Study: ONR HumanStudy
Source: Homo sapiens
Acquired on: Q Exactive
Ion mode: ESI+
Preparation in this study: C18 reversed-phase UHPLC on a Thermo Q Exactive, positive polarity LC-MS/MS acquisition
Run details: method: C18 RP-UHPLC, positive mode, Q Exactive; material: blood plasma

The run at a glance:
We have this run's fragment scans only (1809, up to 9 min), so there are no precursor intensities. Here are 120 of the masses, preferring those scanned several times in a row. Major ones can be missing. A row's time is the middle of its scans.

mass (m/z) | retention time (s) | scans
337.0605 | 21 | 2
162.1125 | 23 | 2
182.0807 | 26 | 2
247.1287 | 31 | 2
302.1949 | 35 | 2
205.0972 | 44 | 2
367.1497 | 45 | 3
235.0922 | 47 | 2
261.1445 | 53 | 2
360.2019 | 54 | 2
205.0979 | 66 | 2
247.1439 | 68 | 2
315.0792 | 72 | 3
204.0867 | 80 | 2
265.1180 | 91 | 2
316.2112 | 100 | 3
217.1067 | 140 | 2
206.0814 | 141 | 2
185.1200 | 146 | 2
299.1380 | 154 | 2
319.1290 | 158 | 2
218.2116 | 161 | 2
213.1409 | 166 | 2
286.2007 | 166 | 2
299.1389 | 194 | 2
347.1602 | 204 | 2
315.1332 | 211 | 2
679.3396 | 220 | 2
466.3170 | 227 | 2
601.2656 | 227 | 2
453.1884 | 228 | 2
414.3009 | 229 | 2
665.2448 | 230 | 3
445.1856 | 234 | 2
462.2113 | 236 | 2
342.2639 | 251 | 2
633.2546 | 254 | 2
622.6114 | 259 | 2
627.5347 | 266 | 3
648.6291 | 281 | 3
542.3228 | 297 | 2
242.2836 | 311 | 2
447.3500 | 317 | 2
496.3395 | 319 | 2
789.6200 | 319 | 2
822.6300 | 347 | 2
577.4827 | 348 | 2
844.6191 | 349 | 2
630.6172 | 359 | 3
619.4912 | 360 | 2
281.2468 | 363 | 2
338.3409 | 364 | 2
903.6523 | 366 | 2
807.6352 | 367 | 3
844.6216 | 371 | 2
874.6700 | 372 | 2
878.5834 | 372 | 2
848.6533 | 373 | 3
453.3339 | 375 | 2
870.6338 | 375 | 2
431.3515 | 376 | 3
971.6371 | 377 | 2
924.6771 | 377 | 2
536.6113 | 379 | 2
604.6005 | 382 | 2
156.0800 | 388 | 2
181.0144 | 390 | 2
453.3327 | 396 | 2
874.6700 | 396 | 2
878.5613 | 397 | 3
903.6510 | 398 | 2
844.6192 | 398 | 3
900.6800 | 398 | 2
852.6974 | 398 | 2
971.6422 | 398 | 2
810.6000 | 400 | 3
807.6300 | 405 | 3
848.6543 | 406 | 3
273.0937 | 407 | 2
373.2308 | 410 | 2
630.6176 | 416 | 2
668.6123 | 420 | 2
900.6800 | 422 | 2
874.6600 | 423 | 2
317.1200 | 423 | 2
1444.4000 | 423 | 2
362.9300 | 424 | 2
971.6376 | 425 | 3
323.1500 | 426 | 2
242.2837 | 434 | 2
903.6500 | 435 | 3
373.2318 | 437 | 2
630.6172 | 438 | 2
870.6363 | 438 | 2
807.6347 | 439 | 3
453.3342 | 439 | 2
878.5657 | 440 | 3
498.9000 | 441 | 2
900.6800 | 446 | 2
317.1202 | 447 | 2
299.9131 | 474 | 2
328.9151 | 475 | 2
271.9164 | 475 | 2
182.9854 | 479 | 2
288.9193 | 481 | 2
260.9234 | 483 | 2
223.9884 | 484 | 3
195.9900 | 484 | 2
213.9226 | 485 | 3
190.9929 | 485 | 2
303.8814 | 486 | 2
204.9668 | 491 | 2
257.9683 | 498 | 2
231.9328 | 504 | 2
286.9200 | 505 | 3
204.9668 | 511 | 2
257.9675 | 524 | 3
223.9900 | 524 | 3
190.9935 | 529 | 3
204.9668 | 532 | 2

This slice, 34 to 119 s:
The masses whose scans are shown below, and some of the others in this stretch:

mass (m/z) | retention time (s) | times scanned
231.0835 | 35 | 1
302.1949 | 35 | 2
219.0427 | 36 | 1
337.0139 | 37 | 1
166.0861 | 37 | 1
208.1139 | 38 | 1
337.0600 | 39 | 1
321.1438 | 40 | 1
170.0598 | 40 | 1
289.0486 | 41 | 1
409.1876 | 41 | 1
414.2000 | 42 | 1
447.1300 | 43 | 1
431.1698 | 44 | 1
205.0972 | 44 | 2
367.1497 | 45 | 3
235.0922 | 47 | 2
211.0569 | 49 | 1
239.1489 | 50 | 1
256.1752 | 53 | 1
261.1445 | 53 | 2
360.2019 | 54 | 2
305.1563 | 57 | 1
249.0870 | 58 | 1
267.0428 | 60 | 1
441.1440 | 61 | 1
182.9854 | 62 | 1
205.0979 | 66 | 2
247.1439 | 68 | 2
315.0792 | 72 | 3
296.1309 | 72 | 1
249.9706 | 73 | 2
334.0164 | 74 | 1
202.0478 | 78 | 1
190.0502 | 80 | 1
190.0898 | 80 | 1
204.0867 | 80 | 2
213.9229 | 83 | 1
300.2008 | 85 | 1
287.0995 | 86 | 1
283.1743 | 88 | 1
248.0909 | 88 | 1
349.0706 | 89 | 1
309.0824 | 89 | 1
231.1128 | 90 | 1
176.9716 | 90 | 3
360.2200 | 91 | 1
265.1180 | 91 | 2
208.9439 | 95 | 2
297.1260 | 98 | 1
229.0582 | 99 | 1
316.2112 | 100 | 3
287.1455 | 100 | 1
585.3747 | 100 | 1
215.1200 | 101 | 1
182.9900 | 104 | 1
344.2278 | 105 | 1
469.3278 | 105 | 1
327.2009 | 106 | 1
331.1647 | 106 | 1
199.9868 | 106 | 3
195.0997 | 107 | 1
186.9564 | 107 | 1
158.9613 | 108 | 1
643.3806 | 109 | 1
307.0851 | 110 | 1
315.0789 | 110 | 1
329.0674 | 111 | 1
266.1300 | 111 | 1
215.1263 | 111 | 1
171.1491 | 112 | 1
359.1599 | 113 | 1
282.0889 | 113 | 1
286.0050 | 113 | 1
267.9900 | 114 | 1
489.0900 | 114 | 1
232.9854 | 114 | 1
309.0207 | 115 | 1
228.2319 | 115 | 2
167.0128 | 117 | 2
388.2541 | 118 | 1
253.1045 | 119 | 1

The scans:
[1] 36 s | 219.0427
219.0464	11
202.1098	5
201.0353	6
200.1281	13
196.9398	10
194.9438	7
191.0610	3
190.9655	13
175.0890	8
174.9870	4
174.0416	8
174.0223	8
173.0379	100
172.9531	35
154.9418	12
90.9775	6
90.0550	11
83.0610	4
Ion formula probably C7H11N2O4S+. (p = 0.54).
Ranked candidates for C7H10N2O4S [M+H]+:
- 2-[(2-oxo-1,3-thiazolidine-4-carbonyl)amino]propanoic acid, CC(NC(=O)C1CSC(=O)N1)C(=O)O, p=0.45
- something else, p=0.55
Peak assignments:
- 90.0550 = C3H8NO2+ (loss of C4H3NO2S)
- 173.0379 = C6H9N2O2S+ (loss of CH2O2)
- 174.0223 = C6H8NO3S+ (loss of CH3NO)

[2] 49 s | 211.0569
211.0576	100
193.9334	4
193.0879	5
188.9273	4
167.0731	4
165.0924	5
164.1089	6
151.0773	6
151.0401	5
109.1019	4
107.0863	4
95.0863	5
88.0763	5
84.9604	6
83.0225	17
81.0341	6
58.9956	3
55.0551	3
Low-mass fragments fit 81.0341 C5H5O+, 55.0551 C4H7+.

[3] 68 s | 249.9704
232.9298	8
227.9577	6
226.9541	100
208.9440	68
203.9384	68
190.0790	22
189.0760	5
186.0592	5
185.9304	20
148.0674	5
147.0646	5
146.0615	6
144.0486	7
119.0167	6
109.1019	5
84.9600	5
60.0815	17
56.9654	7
Reads as inorganic or metal-containing ion. This scan alone may not settle the call. (p = 0.78)

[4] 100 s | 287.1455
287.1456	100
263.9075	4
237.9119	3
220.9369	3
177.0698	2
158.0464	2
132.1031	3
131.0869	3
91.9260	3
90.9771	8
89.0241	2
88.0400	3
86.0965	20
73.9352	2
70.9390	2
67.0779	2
Low-mass fragments fit 89.0241 C3H5O3+, 86.0965 C5H12N+. Possible markers: 86.0965 (leucine or isoleucine immonium).

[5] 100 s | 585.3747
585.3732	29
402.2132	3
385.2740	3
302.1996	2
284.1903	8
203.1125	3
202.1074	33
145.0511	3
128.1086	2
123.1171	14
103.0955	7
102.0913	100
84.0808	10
Ion formula probably C30H53N2O9+. (p = 0.69).
Ranked candidates for C30H52N2O9 [M+H]+:
- CC1(C)CC(OC(=O)CCC(=O)OC2CC(C)(C)N(CCOC(=O)CCC(=O)O)C(C)(C)C2)CC(C)(C)N1CCO (in silico), p=0.10
- something else, p=0.90
Peak assignments:
- 84.0808 = C5H10N+
- 102.0913 = C5H12NO+
- 123.1171 = C9H15+
- 202.1074 = C9H16NO4+
- 585.3732 = C30H53N2O9+ (precursor)

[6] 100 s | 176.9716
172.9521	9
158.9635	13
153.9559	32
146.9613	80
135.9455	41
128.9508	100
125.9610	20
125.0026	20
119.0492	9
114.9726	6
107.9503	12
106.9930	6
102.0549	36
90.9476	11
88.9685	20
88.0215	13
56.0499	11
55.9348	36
Reads as inorganic or metal-containing ion. (p = 0.80)

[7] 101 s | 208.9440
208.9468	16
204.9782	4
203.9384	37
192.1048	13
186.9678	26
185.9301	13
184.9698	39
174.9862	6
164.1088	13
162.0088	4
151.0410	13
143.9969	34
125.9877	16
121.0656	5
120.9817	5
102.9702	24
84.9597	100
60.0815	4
Reads as inorganic or metal-containing ion. (p = 0.80)

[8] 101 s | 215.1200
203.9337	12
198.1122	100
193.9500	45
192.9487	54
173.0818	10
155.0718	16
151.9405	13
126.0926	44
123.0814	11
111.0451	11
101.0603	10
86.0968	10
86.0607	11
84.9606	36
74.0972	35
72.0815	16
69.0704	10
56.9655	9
Low-mass fragments fit 123.0814 C8H11O+, 86.0968 C5H12N+, 86.0607 C4H8NO+, 74.0972 C4H12N+, 69.0704 C5H9+.

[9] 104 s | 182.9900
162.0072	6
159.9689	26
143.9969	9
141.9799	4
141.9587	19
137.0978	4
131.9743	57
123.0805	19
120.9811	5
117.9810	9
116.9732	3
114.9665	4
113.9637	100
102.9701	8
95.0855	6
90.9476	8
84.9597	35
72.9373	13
Reads as inorganic or metal-containing ion. (p = 0.80)

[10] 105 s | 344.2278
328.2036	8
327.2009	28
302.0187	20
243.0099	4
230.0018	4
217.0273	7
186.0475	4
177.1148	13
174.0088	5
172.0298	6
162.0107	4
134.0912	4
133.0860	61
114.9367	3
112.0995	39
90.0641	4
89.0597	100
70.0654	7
[M+NH4]+ of C14H30O8, probably heptaethylene glycol, OCCOCCOCCOCCOCCOCCOCCO. (p = 0.90). Class: Organooxygen compounds.
Ranked candidates for C14H30O8 [M+NH4]+:
- heptaethylene glycol, OCCOCCOCCOCCOCCOCCOCCO, p=0.90
- something else, p=0.10
Peak assignments:
- 89.0597 = C4H9O2+ (piece *CCOCCO)
- 133.0860 = C6H13O3+ (piece *CCOCCOCCO)
- 177.1148 = C11H15NO+•
- 327.2009 = C14H31O8+ (loss of NH3)

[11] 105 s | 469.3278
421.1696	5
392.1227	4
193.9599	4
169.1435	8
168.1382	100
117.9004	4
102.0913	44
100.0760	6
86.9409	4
Low-mass fragments fit 100.0760 C5H10NO+. Candidate ion formulas, none certain: C25H45N2O6+ 0.16.

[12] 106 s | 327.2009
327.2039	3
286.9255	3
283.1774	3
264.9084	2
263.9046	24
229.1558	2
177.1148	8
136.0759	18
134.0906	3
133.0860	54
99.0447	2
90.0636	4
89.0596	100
Comes out with scan 10, and together they fit one molecule, C14H30O8, as [M+NH4]+ there and [M+H]+ here. heptaethylene glycol, OCCOCCOCCOCCOCCOCCOCCO; C14H30O8, [M+H]+. No standard was run. (p = 0.93).
Ranked candidates for C14H30O8 [M+H]+:
- heptaethylene glycol, OCCOCCOCCOCCOCCOCCOCCO, p=0.93
- something else, p=0.07
Peak assignments:
- 89.0596 = C4H9O2+ (piece *CCOCCO)
- 133.0860 = C6H13O3+ (piece *CCOCCOCCO)
- 327.2039 = C14H31O8+ (precursor)

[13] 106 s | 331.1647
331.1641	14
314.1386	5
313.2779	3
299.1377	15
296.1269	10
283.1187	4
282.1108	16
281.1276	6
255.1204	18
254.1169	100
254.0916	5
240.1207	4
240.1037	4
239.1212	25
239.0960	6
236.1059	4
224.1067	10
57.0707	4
Ion C18H23N2O4+, likely [M+H]+ of C18H22N2O4; structure open. (p = 0.82).
Peak assignments:
- 224.1067 = C15H14NO+ (loss of C3H9NO3)
- 236.1059 = C16H14NO+
- 254.1169 = C16H16NO2+ (loss of C2H7NO2)
- 281.1276 = C17H17N2O2+
- 282.1108 = C17H16NO3+
- 296.1269 = C18H18NO3+ (loss of H2O + NH3)
- 299.1377 = C17H19N2O3+ (loss of CH4O)
- 314.1386 = C18H20NO4+ (loss of NH3)
- 331.1641 = C18H23N2O4+ (precursor)

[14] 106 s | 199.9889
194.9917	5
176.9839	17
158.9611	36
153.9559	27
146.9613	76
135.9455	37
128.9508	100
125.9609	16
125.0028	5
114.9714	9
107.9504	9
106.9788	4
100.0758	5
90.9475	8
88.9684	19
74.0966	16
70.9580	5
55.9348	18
Reads as inorganic or metal-containing ion. (p = 0.80)

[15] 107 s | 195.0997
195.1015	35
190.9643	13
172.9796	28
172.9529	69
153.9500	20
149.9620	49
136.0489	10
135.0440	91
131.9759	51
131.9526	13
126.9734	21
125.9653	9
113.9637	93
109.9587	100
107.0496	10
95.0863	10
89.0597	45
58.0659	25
Low-mass fragments fit 95.0863 C7H11+, 89.0597 C4H9O2+, 58.0659 C3H8N+. Possible markers: 89.0597 (polyethylene glycol unit).

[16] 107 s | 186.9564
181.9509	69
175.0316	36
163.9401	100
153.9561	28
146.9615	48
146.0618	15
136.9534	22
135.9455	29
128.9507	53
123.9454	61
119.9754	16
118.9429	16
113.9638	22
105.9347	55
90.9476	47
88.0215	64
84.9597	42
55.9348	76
Reads as inorganic or metal-containing ion. (p = 0.80)

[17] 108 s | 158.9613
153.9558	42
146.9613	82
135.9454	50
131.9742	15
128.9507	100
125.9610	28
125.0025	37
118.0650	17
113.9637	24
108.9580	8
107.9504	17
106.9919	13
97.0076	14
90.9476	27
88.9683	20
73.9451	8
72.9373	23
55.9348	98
Reads as salt cluster ion. (p = 0.80)

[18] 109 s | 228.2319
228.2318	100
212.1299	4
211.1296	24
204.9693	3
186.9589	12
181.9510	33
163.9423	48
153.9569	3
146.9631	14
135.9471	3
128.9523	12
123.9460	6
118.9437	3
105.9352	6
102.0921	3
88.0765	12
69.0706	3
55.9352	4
Reads as inorganic or metal-containing ion. (p = 0.80)

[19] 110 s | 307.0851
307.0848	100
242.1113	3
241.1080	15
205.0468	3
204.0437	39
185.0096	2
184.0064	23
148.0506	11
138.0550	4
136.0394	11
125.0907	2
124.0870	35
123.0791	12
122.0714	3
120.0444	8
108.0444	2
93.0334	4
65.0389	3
[M+H]+ of C13H14N4O3S, probably Cc1cc(C)nc(NS(=O)(=O)c2ccc(NC=O)cc2)n1. (p = 0.73). Class: Benzene and substituted derivatives.
Ranked candidates for C13H14N4O3S [M+H]+:
- Cc1cc(C)nc(NS(=O)(=O)c2ccc(NC=O)cc2)n1, p=0.73
- something else, p=0.27
Peak assignments:
- 65.0389 = C5H5+
- 93.0334 = C6H5O+
- 108.0444 = C6H6NO+ (loss of C7H9N3O2S)
- 120.0444 = C7H6NO+ (piece *c1ccc(NC=O)cc1)
- 122.0714 = C6H8N3+ (piece *Nc1nc(C)cc(C)n1)
- 123.0791 = C6H9N3+•
- 124.0870 = C6H10N3+ (piece *Nc1nc(C)cc(C)n1)
- 136.0394 = C7H6NO2+ (loss of C6H9N3OS)
- 138.0550 = C7H8NO2+ (loss of C6H7N3OS)
- 148.0506 = C7H6N3O+ (loss of C6H9NO2S)
- 184.0064 = C7H6NO3S+ (piece *S(=O)(=O)c1ccc(NC=O)cc1)
- 204.0437 = C6H10N3O3S+ (loss of C7H5N)
- 241.1080 = C13H13N4O+ (loss of H2O2S)
- 307.0848 = C13H15N4O3S+ (precursor)

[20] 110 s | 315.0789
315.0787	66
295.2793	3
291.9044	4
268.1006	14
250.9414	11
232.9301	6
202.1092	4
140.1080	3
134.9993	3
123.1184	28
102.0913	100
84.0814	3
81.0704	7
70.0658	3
[M+Na]+ of C10H16N2O8, probably EDTA, O=C(O)CN(CCN(CC(=O)O)CC(=O)O)CC(=O)O. (p = 0.79). Class: Carboxylic acids and derivatives. This scan alone may not settle the call.
Ranked candidates for C10H16N2O8 [M+Na]+:
- EDTA, O=C(O)CN(CCN(CC(=O)O)CC(=O)O)CC(=O)O, p=0.79
- O=CC(O)N(CCN(CC(=O)O)CC(=O)O)CC(=O)O, p=0.04
- something else, p=0.17
Peak assignments:
- 81.0704 = C6H9+
- 102.0913 = C5H12NO+
- 315.0787 = C10H16N2NaO8+ (precursor)

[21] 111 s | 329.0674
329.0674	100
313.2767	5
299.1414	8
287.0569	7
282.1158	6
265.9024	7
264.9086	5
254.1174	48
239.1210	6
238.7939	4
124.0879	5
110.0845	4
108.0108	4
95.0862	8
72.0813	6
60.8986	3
Appears at about the same time as scan 19, and the two masses fit one molecule, C13H14N4O3S, as [M+H]+ there and [M+Na]+ here. That would make the ion C13H14N4NaO3S+.

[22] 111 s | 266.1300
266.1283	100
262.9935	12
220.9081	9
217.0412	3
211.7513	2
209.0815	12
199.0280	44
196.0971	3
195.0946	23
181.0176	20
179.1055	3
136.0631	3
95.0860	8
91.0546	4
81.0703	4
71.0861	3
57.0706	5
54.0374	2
Ion formula probably C16H16N3O+. This scan alone may not settle the call.

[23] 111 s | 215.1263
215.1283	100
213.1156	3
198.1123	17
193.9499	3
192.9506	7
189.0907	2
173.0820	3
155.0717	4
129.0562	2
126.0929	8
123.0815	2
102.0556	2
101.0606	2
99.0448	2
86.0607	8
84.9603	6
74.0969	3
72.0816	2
Low-mass fragments fit 74.0969 C4H12N+, 72.0816 C4H10N+.

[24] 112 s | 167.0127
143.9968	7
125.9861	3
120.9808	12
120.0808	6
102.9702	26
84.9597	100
Reads as inorganic or metal-containing ion. (p = 0.80)

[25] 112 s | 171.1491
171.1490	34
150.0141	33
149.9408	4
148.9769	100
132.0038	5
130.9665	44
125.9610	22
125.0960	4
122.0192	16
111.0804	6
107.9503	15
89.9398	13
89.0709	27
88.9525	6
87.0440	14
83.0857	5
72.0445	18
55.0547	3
Ion formula probably C9H19N2O+. Some main peaks are unassigned, so the spectrum may be mixed.

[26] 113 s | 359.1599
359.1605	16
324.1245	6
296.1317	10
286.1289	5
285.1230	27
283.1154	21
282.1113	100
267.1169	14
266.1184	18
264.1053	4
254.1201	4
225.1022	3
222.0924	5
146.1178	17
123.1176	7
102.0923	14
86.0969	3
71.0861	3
Low-mass fragments fit 146.1178 C7H16NO2+, 123.1176 C9H15+, 102.0923 C5H12NO+.

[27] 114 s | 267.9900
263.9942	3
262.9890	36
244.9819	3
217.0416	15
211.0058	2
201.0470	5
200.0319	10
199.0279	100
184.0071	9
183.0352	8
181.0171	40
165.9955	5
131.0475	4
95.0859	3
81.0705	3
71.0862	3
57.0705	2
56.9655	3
Reads as iron adduct ion (FeC10H9N2O2Na+). (p = 0.57)

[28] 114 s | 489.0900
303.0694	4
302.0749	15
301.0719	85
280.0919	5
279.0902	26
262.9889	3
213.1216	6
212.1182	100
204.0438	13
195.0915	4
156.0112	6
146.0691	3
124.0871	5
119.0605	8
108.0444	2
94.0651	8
Low-mass fragments fit 119.0605 C7H7N2+, 94.0651 C6H8N+.

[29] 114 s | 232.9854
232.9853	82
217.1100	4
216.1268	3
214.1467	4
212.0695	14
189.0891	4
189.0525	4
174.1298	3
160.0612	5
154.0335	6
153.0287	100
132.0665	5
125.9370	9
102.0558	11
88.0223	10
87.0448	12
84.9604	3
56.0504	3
Precursor loses SO3 to 153.0287. Low-mass fragments fit 153.0287 C6H5N2O3+.

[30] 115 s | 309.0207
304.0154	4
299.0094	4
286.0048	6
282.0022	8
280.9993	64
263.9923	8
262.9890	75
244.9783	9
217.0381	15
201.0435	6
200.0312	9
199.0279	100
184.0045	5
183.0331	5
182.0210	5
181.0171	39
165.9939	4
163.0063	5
Reads as calcium adduct ion (CaC11H13N2O4S+). (p = 0.67)

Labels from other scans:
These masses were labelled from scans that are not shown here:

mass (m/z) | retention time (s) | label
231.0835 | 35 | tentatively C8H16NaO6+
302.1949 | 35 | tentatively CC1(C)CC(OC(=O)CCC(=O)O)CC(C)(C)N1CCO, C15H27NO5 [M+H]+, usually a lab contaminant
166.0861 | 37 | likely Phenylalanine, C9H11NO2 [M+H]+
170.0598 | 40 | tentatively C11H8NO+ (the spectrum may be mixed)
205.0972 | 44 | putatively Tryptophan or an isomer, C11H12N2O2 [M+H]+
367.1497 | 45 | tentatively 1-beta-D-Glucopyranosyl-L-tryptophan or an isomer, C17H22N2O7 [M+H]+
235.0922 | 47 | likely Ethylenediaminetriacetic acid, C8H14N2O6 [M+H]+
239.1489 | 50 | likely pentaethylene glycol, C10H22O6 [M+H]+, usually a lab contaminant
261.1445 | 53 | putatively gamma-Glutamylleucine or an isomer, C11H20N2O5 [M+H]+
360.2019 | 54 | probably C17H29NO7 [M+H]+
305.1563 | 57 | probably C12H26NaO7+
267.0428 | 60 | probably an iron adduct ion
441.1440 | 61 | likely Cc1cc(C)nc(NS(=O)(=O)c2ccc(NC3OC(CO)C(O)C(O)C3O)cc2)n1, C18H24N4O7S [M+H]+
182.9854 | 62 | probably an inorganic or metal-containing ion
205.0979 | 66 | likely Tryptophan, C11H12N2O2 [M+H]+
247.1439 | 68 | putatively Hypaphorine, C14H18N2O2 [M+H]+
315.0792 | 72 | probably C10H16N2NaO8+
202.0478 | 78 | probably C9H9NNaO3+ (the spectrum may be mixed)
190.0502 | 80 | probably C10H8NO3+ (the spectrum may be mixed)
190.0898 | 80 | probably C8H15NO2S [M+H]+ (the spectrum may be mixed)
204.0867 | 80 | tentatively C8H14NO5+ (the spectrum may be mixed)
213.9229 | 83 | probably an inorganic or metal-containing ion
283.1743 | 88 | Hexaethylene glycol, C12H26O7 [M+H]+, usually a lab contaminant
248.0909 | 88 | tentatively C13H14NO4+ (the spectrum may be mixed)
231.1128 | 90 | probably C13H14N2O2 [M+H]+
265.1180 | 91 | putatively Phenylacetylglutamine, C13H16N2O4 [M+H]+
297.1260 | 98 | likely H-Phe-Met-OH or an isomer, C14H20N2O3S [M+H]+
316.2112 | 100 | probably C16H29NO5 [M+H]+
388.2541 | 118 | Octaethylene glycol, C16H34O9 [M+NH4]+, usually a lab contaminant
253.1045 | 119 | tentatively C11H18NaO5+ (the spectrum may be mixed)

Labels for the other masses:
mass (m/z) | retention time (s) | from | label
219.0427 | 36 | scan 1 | tentatively C7H11N2O4S+
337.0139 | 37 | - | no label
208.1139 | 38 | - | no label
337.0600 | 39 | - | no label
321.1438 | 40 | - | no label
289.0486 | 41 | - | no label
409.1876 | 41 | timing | probably [2M+H]+ of the molecule that gives 205.0972 (putatively Tryptophan or an isomer)
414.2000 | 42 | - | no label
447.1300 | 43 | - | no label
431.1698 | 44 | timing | probably [2M+Na]+ of the molecule that gives 205.0972 (putatively Tryptophan or an isomer)
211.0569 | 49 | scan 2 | no label
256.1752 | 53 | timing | probably [M+NH4]+ of the molecule that gives 239.1489 (likely pentaethylene glycol), usually a lab contaminant
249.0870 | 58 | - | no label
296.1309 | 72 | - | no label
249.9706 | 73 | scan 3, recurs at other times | probably an inorganic or metal-containing ion (perhaps background, or a peak's tail)
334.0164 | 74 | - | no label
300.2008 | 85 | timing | probably [M+NH4]+ of the molecule that gives 283.1743 (Hexaethylene glycol), usually a lab contaminant
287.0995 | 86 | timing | probably [M+Na]+ of the molecule that gives 265.1180 (putatively Phenylacetylglutamine)
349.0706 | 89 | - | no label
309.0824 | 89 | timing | probably [M+2Na-H]+ of the molecule that gives 265.1180 (putatively Phenylacetylglutamine)
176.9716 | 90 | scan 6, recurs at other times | probably an inorganic or metal-containing ion (perhaps background, or a peak's tail)
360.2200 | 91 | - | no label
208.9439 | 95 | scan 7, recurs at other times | probably an inorganic or metal-containing ion (perhaps background, or a peak's tail)
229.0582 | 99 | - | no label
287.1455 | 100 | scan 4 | no label
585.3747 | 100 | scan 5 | tentatively C30H53N2O9+
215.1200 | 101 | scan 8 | no label
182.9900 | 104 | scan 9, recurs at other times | probably an inorganic or metal-containing ion (perhaps background, or a peak's tail)
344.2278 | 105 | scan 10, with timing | probably [M+NH4]+ of the molecule that gives 327.2009 (heptaethylene glycol), usually a lab contaminant
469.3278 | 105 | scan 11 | no label
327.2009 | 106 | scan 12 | heptaethylene glycol, C14H30O8 [M+H]+, usually a lab contaminant
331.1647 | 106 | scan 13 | probably C18H22N2O4 [M+H]+
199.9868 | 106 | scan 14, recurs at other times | probably an inorganic or metal-containing ion (perhaps background, or a peak's tail)
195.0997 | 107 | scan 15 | no label
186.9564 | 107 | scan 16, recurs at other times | probably an inorganic or metal-containing ion (perhaps background, or a peak's tail)
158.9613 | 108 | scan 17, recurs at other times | probably a salt cluster ion (perhaps background, or a peak's tail)
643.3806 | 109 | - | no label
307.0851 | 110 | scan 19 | likely Cc1cc(C)nc(NS(=O)(=O)c2ccc(NC=O)cc2)n1, C13H14N4O3S [M+H]+
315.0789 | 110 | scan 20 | likely EDTA, C10H16N2O8 [M+Na]+, usually a lab contaminant
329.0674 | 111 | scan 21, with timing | probably [M+Na]+ of the molecule that gives 307.0851 (likely Cc1cc(C)nc(NS(=O)(=O)c2ccc(NC=O)cc2)n1)
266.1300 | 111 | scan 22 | tentatively C16H16N3O+
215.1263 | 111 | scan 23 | no label
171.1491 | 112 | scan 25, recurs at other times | tentatively C9H19N2O+ (the spectrum may be mixed) (perhaps background, or a peak's tail)
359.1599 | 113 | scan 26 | no label
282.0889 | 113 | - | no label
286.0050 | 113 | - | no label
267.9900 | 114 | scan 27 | probably an iron adduct ion
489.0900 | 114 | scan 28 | no label
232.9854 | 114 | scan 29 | no label
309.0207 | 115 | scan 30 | probably a calcium adduct ion
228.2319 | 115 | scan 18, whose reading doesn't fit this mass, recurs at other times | no label (perhaps background, or a peak's tail)
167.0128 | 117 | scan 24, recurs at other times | probably an inorganic or metal-containing ion (perhaps background, or a peak's tail)

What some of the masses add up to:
- At 44 s, 3 masses probably come from one molecule, putatively Tryptophan or an isomer (C11H12N2O2): 205.0972 [M+H]+, 409.1876 [2M+H]+ and 431.1698 [2M+Na]+.
- At 50 s, 2 masses probably come from one molecule, likely pentaethylene glycol (C10H22O6), usually a lab contaminant: 239.1489 [M+H]+ and 256.1752 [M+NH4]+.
- At 88 s, 2 masses probably come from one molecule, Hexaethylene glycol (C12H26O7), usually a lab contaminant: 283.1743 [M+H]+ and 300.2008 [M+NH4]+.
- At 91 s, 3 masses probably come from one molecule, putatively Phenylacetylglutamine (C13H16N2O4): 265.1180 [M+H]+, 287.0995 [M+Na]+ and 309.0824 [M+2Na-H]+.
- At 106 s, 2 masses probably come from one molecule, heptaethylene glycol (C14H30O8), usually a lab contaminant: 327.2009 [M+H]+ and 344.2278 [M+NH4]+.
- At 110 s, 2 masses probably come from one molecule, likely Cc1cc(C)nc(NS(=O)(=O)c2ccc(NC=O)cc2)n1 (C13H14N4O3S): 307.0851 [M+H]+ and 329.0674 [M+Na]+.